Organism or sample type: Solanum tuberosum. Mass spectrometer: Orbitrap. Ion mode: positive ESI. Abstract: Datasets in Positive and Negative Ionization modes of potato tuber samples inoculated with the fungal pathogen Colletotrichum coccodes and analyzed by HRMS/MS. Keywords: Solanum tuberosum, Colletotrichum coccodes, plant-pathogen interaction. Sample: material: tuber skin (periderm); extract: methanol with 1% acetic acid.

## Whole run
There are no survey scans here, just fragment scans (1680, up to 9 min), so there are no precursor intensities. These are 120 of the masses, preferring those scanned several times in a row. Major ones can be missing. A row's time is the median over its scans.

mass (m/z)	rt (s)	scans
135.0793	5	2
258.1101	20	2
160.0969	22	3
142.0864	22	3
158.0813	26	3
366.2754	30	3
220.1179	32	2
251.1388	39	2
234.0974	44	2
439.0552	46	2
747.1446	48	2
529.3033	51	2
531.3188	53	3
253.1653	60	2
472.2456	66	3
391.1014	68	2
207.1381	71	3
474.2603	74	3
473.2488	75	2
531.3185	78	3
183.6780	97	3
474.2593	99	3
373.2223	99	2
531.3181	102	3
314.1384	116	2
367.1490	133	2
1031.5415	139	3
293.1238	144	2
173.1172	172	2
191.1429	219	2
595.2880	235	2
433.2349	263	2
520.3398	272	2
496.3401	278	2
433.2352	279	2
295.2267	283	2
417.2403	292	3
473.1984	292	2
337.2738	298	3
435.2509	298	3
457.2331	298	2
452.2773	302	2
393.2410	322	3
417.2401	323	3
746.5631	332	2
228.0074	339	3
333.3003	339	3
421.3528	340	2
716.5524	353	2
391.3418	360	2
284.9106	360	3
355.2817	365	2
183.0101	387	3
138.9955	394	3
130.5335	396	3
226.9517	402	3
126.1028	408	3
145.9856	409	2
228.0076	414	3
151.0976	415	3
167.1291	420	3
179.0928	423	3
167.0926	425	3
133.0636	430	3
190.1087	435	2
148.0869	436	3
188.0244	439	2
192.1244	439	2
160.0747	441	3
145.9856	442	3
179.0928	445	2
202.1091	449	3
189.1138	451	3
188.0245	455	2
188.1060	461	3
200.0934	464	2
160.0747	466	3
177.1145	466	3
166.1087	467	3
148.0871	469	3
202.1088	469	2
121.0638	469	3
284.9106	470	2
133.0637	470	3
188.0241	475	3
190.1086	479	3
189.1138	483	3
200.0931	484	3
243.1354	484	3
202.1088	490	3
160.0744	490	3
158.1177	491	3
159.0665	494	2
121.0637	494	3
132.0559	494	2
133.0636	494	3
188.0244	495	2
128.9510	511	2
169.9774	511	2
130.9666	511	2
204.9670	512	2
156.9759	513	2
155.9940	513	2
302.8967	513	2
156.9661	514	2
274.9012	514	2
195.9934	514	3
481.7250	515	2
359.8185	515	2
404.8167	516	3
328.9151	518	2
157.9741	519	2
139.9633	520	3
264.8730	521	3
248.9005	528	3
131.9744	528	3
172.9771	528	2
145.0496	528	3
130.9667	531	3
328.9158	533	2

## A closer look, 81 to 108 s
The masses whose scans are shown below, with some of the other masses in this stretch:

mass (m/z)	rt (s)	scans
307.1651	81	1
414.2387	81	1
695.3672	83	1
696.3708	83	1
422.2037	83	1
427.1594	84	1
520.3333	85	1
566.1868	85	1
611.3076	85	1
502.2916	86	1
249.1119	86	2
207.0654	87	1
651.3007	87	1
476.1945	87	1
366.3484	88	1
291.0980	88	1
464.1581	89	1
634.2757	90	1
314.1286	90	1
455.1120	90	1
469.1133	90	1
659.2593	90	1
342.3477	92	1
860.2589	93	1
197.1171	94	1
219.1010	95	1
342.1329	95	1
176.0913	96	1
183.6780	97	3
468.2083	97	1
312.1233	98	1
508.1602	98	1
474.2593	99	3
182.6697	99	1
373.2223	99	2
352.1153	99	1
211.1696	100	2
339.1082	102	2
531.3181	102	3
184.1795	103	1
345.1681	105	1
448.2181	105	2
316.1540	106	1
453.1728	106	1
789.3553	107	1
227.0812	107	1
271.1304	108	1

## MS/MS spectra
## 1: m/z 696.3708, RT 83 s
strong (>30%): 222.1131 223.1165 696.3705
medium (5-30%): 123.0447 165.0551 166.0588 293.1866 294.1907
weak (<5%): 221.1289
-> C37H51N4O9+; most likely C37H50N4O9 as [M+H]+. No structure assigned. (p = 0.89) Class: Phenols. The selected precursor is its M+1 isotope peak.

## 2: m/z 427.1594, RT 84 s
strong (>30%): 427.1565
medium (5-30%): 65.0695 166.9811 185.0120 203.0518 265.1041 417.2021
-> Ion formula C18H28NaO10+; adduct and structure open. A better scan would help confirm this.

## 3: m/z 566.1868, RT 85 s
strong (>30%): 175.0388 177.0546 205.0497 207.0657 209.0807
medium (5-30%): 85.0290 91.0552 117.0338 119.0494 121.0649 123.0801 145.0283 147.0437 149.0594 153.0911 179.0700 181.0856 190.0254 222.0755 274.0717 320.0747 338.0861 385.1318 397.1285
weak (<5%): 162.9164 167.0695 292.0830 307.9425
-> Best ion formula, uncertain: C26H32NO13+. (p = 0.77).
Annotated peaks: m/z 85.0290 C4H5O2+; m/z 91.0552 C7H7+; m/z 117.0338 C8H5O+; m/z 119.0494 C8H7O+; m/z 121.0649 C8H9O+; m/z 123.0801 C8H11O+; m/z 145.0283 C9H5O2+; m/z 147.0437 C9H7O2+; m/z 149.0594 C9H9O2+; m/z 153.0911 C9H13O2+; m/z 175.0388 C10H7O3+; m/z 177.0546 C10H9O3+; m/z 179.0700 C10H11O3+; m/z 181.0856 C10H13O3+; m/z 205.0497 C11H9O4+; m/z 207.0657 C11H11O4+; m/z 209.0807 C11H13O4+; m/z 222.0755 C11H12NO4+; m/z 274.0717 C14H12NO5+; m/z 292.0830 C14H14NO6+; m/z 397.1285 C22H21O7+ (C4H11NO6 lost)

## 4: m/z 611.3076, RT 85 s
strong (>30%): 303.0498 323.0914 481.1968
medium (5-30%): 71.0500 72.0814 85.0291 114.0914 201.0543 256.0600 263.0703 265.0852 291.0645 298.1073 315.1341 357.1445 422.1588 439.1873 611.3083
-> C32H43N4O8+; most likely C32H42N4O8 as [M+H]+. No structure assigned. (p = 0.74).
Annotated peaks: m/z 71.0500 C4H7O+; m/z 72.0814 C4H10N+; m/z 85.0291 C4H5O2+; m/z 114.0914 C6H12NO+; m/z 201.0543 C12H9O3+; m/z 263.0703 C17H11O3+; m/z 298.1073 C17H16NO4+; m/z 303.0498 C15H11O7+; m/z 315.1341 C17H19N2O4+; m/z 323.0914 C19H15O5+; m/z 357.1445 C19H21N2O5+; m/z 439.1873 C24H27N2O6+ (C8H16N2O2 lost); m/z 481.1968 C26H29N2O7+ (C6H14N2O lost); m/z 611.3083 C32H43N4O8+ (precursor)
Structure candidates for C32H42N4O8 [M+H]+, most likely first: COc1cc(C2c3cc(O)c(OC)cc3C=C(C(=O)NCCCCNC(C)=O)C2C(=O)NCCCCNC(C)=O)ccc1O (in silico), p=0.18; none of these, p=0.82

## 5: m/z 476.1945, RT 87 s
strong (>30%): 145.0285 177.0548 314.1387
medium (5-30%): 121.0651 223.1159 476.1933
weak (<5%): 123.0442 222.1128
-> C24H30NO9+; most likely C24H29NO9 as [M+H]+. No structure assigned. (p = 0.99). Class: Organooxygen compounds.
Annotated peaks: m/z 121.0651 C8H9O+; m/z 123.0442 C7H7O2+; m/z 145.0285 C9H5O2+; m/z 177.0548 C10H9O3+; m/z 222.1128 C12H16NO3+; m/z 314.1387 C18H20NO4+ (C6H10O5 lost); m/z 476.1933 C24H30NO9+ (precursor)
Structure candidates for C24H29NO9 [M+H]+, most likely first: COc1cc(C=CC(=O)NCCc2ccc(O)cc2)ccc1OC1OC(CO)C(O)C(O)C1O, p=0.47; N-feruloyl tyramine-4-O-glucoside, COc1cc(C=CC(=O)NCCc2ccc(OC3OC(CO)C(O)C(O)C3O)cc2)ccc1O, p=0.30; none of these, p=0.23

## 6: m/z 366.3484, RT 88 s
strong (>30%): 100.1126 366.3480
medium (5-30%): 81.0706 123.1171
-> Ranked ion formulas (unconfirmed): C22H44N3O+, score 0.83. Top candidate: [M+H]+ of C22H43N3O. Under C22H44N3O+: peaks explained: 123.1171 C9H15+, 100.1126 C6H14N+, 81.0706 C6H9+.

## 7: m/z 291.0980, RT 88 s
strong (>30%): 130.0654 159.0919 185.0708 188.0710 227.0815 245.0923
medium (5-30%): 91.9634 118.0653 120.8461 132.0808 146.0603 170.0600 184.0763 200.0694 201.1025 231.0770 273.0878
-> [M+H]+ of C14H14N2O5; best candidate, uncertain: Malonyltryptophan, O=C(O)CC(=O)NC(Cc1c[nH]c2ccccc12)C(=O)O. (p = 0.68). Class: Carboxylic acids and derivatives.
Annotated peaks: m/z 118.0653 C8H8N+ (C6H7NO5 lost); m/z 130.0654 C9H8N+ (C5H7NO5 lost); m/z 132.0808 C9H10N+ (C5H5NO5 lost); m/z 146.0603 C9H8NO+ (C5H7NO4 lost); m/z 159.0919 C10H11N2+ (C4H4O5 lost); m/z 170.0600 C11H8NO+ (C3H7NO4 lost); m/z 184.0763 C12H10NO+ (C2H5NO4 lost); m/z 185.0708 C11H9N2O+ (C3H6O4 lost); m/z 188.0710 C11H10NO2+ (C3H5NO3 lost); m/z 201.1025 C12H13N2O+ (C2H2O4 lost); m/z 227.0815 C13H11N2O2+ (CH2O2 + H2O lost); m/z 231.0770 C12H11N2O3+ (C2H4O2 lost); m/z 245.0923 C13H13N2O3+ (CH2O2 lost); m/z 273.0878 C14H13N2O4+ (H2O lost)
Structure candidates for C14H14N2O5 [M+H]+, most likely first: Malonyltryptophan, O=C(O)CC(=O)NC(Cc1c[nH]c2ccccc12)C(=O)O, p=0.68; none of these, p=0.32

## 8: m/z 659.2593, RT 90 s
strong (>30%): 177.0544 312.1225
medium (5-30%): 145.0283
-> Ion formula C36H39N2O10+; adduct and structure open. (p = 0.94).
Annotated peaks: m/z 145.0283 C9H5O2+; m/z 177.0544 C10H9O3+; m/z 312.1225 C18H18NO4+

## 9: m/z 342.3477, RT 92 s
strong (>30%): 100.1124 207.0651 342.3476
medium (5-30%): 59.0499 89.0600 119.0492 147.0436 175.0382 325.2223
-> Low-mass fragments fit 100.1124 C6H14N+, 89.0600 C4H9O2+, 59.0499 C3H7O+.

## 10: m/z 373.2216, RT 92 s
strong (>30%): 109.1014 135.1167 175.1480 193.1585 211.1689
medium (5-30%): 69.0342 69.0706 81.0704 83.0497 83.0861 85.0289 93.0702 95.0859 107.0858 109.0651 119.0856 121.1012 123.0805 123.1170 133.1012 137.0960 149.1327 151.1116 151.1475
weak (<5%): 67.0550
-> C19H33O7+; most likely C19H32O7 as [M+H]+. No structure assigned. (p = 0.98). Class: Fatty Acyls.
Annotated peaks: m/z 67.0550 C5H7+; m/z 69.0342 C4H5O+; m/z 69.0706 C5H9+; m/z 81.0704 C6H9+; m/z 83.0497 C5H7O+; m/z 83.0861 C6H11+; m/z 85.0289 C4H5O2+; m/z 93.0702 C7H9+; m/z 95.0859 C7H11+; m/z 107.0858 C8H11+; m/z 109.0651 C7H9O+; m/z 109.1014 C8H13+; m/z 119.0856 C9H11+; m/z 121.1012 C9H13+; m/z 123.0805 C8H11O+; m/z 123.1170 C9H15+; m/z 133.1012 C10H13+; m/z 135.1167 C10H15+; m/z 137.0960 C9H13O+; m/z 149.1327 C11H17+; m/z 151.1116 C10H15O+; m/z 151.1475 C11H19+; m/z 175.1480 C13H19+ (C6H14O7 lost); m/z 193.1585 C13H21O+ (C6H12O6 lost); m/z 211.1689 C13H23O2+ (C6H10O5 lost)
Structure candidates for C19H32O7 [M+H]+, most likely first: CC1=CC(=O)CC(C)(C)C1CCC(C)OC1OC(CO)C(O)C(O)C1O, p=0.12; none of these, p=0.88

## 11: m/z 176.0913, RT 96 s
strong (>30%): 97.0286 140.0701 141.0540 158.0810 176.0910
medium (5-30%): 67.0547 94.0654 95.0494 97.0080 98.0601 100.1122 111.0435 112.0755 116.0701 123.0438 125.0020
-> C7H14NO4+; most likely C7H13NO4 as [M+H]+. No structure assigned. (p = 0.71).
Annotated peaks: m/z 67.0547 C5H7+ (C2H7NO4 lost); m/z 94.0654 C6H8N+; m/z 95.0494 C6H7O+; m/z 97.0286 C5H5O2+; m/z 98.0601 C5H8NO+ (C2H6O3 lost); m/z 111.0435 C6H7O2+; m/z 112.0755 C6H10NO+ (CH2O2 + H2O lost); m/z 116.0701 C5H10NO2+ (C2H4O2 lost); m/z 123.0438 C7H7O2+ (2 H2O + NH3 lost); m/z 140.0701 C7H10NO2+ (2 H2O lost); m/z 141.0540 C7H9O3+ (H2O + NH3 lost); m/z 158.0810 C7H12NO3+ (H2O lost); m/z 176.0910 C7H14NO4+ (precursor)
Structure candidates for C7H13NO4 [M+H]+, most likely first: Calistegin B2, OC1C2CCC(O)(N2)C(O)C1O, p=0.07; 3,5-dihydroxy-7-iminoheptanoic acid, N=CCC(O)CC(O)CC(=O)O, p=0.06; none of these, p=0.87

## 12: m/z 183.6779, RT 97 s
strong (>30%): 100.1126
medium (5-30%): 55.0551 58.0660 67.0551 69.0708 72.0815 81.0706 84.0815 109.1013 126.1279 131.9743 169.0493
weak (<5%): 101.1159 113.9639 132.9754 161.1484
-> Unknown.

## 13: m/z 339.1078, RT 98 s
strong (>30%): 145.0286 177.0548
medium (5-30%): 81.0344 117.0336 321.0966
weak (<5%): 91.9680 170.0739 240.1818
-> [M+H-H2O]+ of C16H20O9; a weak lead is HY-N2723, COc1cc(C=CC(=O)OCC2OC(O)C(O)C(O)C2O)ccc1O or something close to it. (p = 0.51). Class: Cinnamic acids and derivatives.
Annotated peaks: m/z 81.0344 C5H5O+; m/z 117.0336 C8H5O+; m/z 145.0286 C9H5O2+ (C7H14O6 lost); m/z 177.0548 C10H9O3+ (C6H10O5 lost); m/z 321.0966 C16H17O7+ (H2O lost)
Structure candidates for C16H20O9 [M+H-H2O]+, most likely first: HY-N2723, COc1cc(C=CC(=O)OCC2OC(O)C(O)C(O)C2O)ccc1O, p=0.19; Feruloyl Hexoside, COc1cc(C=CC(=O)OC2OC(CO)C(O)C(O)C2O)ccc1O, p=0.14; none of these, p=0.67

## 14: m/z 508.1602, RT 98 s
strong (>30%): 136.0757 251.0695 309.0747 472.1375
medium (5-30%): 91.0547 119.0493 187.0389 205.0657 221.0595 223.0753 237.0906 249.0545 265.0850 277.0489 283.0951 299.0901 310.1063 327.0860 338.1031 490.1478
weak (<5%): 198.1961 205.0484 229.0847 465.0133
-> C27H26NO9+; most likely C27H25NO9 as [M+H]+. No structure assigned.

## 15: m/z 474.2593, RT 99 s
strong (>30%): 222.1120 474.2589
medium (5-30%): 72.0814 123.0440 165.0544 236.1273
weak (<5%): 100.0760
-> [M+H]+ of C25H35N3O6, probably Di-dihydrocaffeoyl spermidine, O=C(CCc1ccc(O)c(O)c1)NCCCCNCCCNC(=O)CCc1ccc(O)c(O)c1. (p = 0.82). Class: Phenols.
Annotated peaks: m/z 72.0814 C4H10N+; m/z 100.0760 C5H10NO+; m/z 123.0440 C7H7O2+; m/z 165.0544 C9H9O3+; m/z 222.1120 C12H16NO3+; m/z 474.2589 C25H36N3O6+ (precursor)
Structure candidates for C25H35N3O6 [M+H]+, most likely first: Di-dihydrocaffeoyl spermidine, O=C(CCc1ccc(O)c(O)c1)NCCCCNCCCNC(=O)CCc1ccc(O)c(O)c1, p=0.82; NCCCCN(CCCNC(=O)CCc1ccc(O)c(O)c1)C(=O)CCc1ccc(O)c(O)c1, p=0.06; NCCCNCCCCN(C(=O)CCc1ccc(O)c(O)c1)C(=O)CCc1ccc(O)c(O)c1, p=0.03; NCCCN(CCCCNC(=O)CCc1ccc(O)c(O)c1)C(=O)CCc1ccc(O)c(O)c1, p=0.03; none of these, p=0.06

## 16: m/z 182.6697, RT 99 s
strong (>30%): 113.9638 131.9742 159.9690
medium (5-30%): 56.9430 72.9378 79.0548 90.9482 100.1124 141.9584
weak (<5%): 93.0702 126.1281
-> Likely inorganic or metal-containing ion. (p = 0.80)

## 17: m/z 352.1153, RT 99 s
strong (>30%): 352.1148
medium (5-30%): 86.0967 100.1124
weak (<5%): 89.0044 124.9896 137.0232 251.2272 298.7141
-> C18H19NNaO5+; most likely C18H19NO5 as [M+Na]+. No structure assigned. This ion alone may not settle the call. (p = 0.84).
Annotated peaks: m/z 86.0967 C5H12N+; m/z 100.1124 C6H14N+; m/z 137.0232 C7H5O3+; m/z 352.1148 C18H19NNaO5+ (precursor)

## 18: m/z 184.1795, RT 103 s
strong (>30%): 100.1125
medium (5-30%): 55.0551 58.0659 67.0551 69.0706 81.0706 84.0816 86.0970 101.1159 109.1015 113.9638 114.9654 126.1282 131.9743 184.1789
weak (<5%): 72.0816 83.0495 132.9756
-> Low-mass fragments fit 126.1282 C8H16N+, 109.1015 C8H13+, 100.1125 C6H14N+, 86.0970 C5H12N+.

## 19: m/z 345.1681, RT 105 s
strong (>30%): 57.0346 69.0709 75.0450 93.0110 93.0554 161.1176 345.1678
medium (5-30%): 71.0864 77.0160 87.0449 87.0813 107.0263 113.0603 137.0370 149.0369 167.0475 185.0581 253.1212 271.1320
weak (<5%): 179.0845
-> Low-mass fragments fit 113.0603 C6H9O2+, 93.0554 C3H9O3+, 87.0813 C5H11O+, 87.0449 C4H7O2+, 75.0450 C3H7O2+, 71.0864 C5H11+, 69.0709 C5H9+.

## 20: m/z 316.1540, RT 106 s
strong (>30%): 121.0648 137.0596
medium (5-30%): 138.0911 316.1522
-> C18H22NO4+; most likely C18H21NO4 as [M+H]+. No structure assigned. (p = 0.99). Class: Phenols.
Annotated peaks: m/z 121.0648 C8H9O+ (C10H13NO3 lost); m/z 137.0596 C8H9O2+ (C10H13NO2 lost); m/z 138.0911 C8H12NO+ (C10H10O3 lost); m/z 316.1522 C18H22NO4+ (precursor)
Structure candidates for C18H21NO4 [M+H]+, most likely first: n-dihydroferuloyltyramine, COc1cc(CCC(=O)NCCc2ccc(O)cc2)ccc1O, p=0.46; none of these, p=0.54

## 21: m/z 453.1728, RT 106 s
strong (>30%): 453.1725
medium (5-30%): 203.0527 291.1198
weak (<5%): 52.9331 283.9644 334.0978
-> Best ion formula, uncertain: C20H30NaO10+. (p = 0.89).
Annotated peaks: m/z 203.0527 C6H12NaO6+; m/z 291.1198 C14H20NaO5+ (C6H10O5 lost); m/z 453.1725 C20H30NaO10+ (precursor)
Structure candidates for C20H30O10 [M+Na]+, most likely first: CC=C1C(OC2OC(CO)C(O)C(O)C2O)OC=C(C(C)=O)C1CC(=O)OCCC, p=0.10; CC(C=CC(=O)O)=CC=CCC(OC1OC(CO)C(O)C(O)C1O)C(C)CC(=O)O, p=0.05; CC=C1C(OC2OC(CO)C(O)C(O)C2O)CC=C(C(=O)OC)C1(C)CC(=O)OC, p=0.04; none of these, p=0.81

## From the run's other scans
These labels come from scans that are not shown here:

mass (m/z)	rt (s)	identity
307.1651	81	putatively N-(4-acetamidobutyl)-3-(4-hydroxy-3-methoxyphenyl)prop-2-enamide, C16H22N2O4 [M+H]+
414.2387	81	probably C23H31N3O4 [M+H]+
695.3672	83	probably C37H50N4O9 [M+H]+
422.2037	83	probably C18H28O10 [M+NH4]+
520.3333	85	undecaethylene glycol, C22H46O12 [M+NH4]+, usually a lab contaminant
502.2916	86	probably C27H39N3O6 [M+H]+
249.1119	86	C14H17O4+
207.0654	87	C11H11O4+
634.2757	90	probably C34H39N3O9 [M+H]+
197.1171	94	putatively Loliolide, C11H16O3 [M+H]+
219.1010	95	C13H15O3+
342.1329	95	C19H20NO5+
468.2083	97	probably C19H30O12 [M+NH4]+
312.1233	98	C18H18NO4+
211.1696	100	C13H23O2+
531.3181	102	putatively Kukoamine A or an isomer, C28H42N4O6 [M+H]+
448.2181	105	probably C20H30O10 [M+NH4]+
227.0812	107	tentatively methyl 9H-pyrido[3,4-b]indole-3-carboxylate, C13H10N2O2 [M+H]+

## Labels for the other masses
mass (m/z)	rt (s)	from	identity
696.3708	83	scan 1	perhaps an isotope peak of C37H51N4O9+
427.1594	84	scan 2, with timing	probably [M+Na]+ of the molecule that gives 422.2037 (C18H28O10)
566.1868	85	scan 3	tentatively C26H32NO13+
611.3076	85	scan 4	probably C32H42N4O8 [M+H]+
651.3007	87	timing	probably [M+NH4]+ of the molecule that gives 634.2757 (C34H39N3O9)
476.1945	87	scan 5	probably C24H29NO9 [M+H]+
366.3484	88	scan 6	unlabelled
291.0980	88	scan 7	tentatively Malonyltryptophan, C14H14N2O5 [M+H]+
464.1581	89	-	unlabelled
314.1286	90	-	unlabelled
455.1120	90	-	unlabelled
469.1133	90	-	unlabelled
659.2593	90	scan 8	C36H39N2O10+
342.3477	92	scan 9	unlabelled
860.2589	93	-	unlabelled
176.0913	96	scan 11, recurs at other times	probably C7H13NO4 [M+H]+ (perhaps background, or a peak's tail)
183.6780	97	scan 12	unlabelled
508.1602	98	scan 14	probably C27H25NO9 [M+H]+
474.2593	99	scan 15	likely Di-dihydrocaffeoyl spermidine, C25H35N3O6 [M+H]+
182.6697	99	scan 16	probably an inorganic or metal-containing ion
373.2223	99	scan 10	probably C19H32O7 [M+H]+
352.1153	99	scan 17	probably C18H19NO5 [M+Na]+
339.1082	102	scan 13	tentatively HY-N2723 or an isomer, C16H20O9 [M+H-H2O]+
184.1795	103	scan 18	unlabelled
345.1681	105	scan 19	unlabelled
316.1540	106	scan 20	probably C18H21NO4 [M+H]+
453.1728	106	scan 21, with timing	probably [M+Na]+ of the molecule that gives 448.2181 (C20H30O10)
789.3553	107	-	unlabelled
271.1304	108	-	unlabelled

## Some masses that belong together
- At 83 s, 2 masses probably come from one molecule, C18H28O10: 422.2037 [M+NH4]+ and 427.1594 [M+Na]+.
- At 90 s, 2 masses probably come from one molecule, C34H39N3O9: 634.2757 [M+H]+ and 651.3007 [M+NH4]+.
- At 105 s, 2 masses probably come from one molecule, C20H30O10: 448.2181 [M+NH4]+ and 453.1728 [M+Na]+.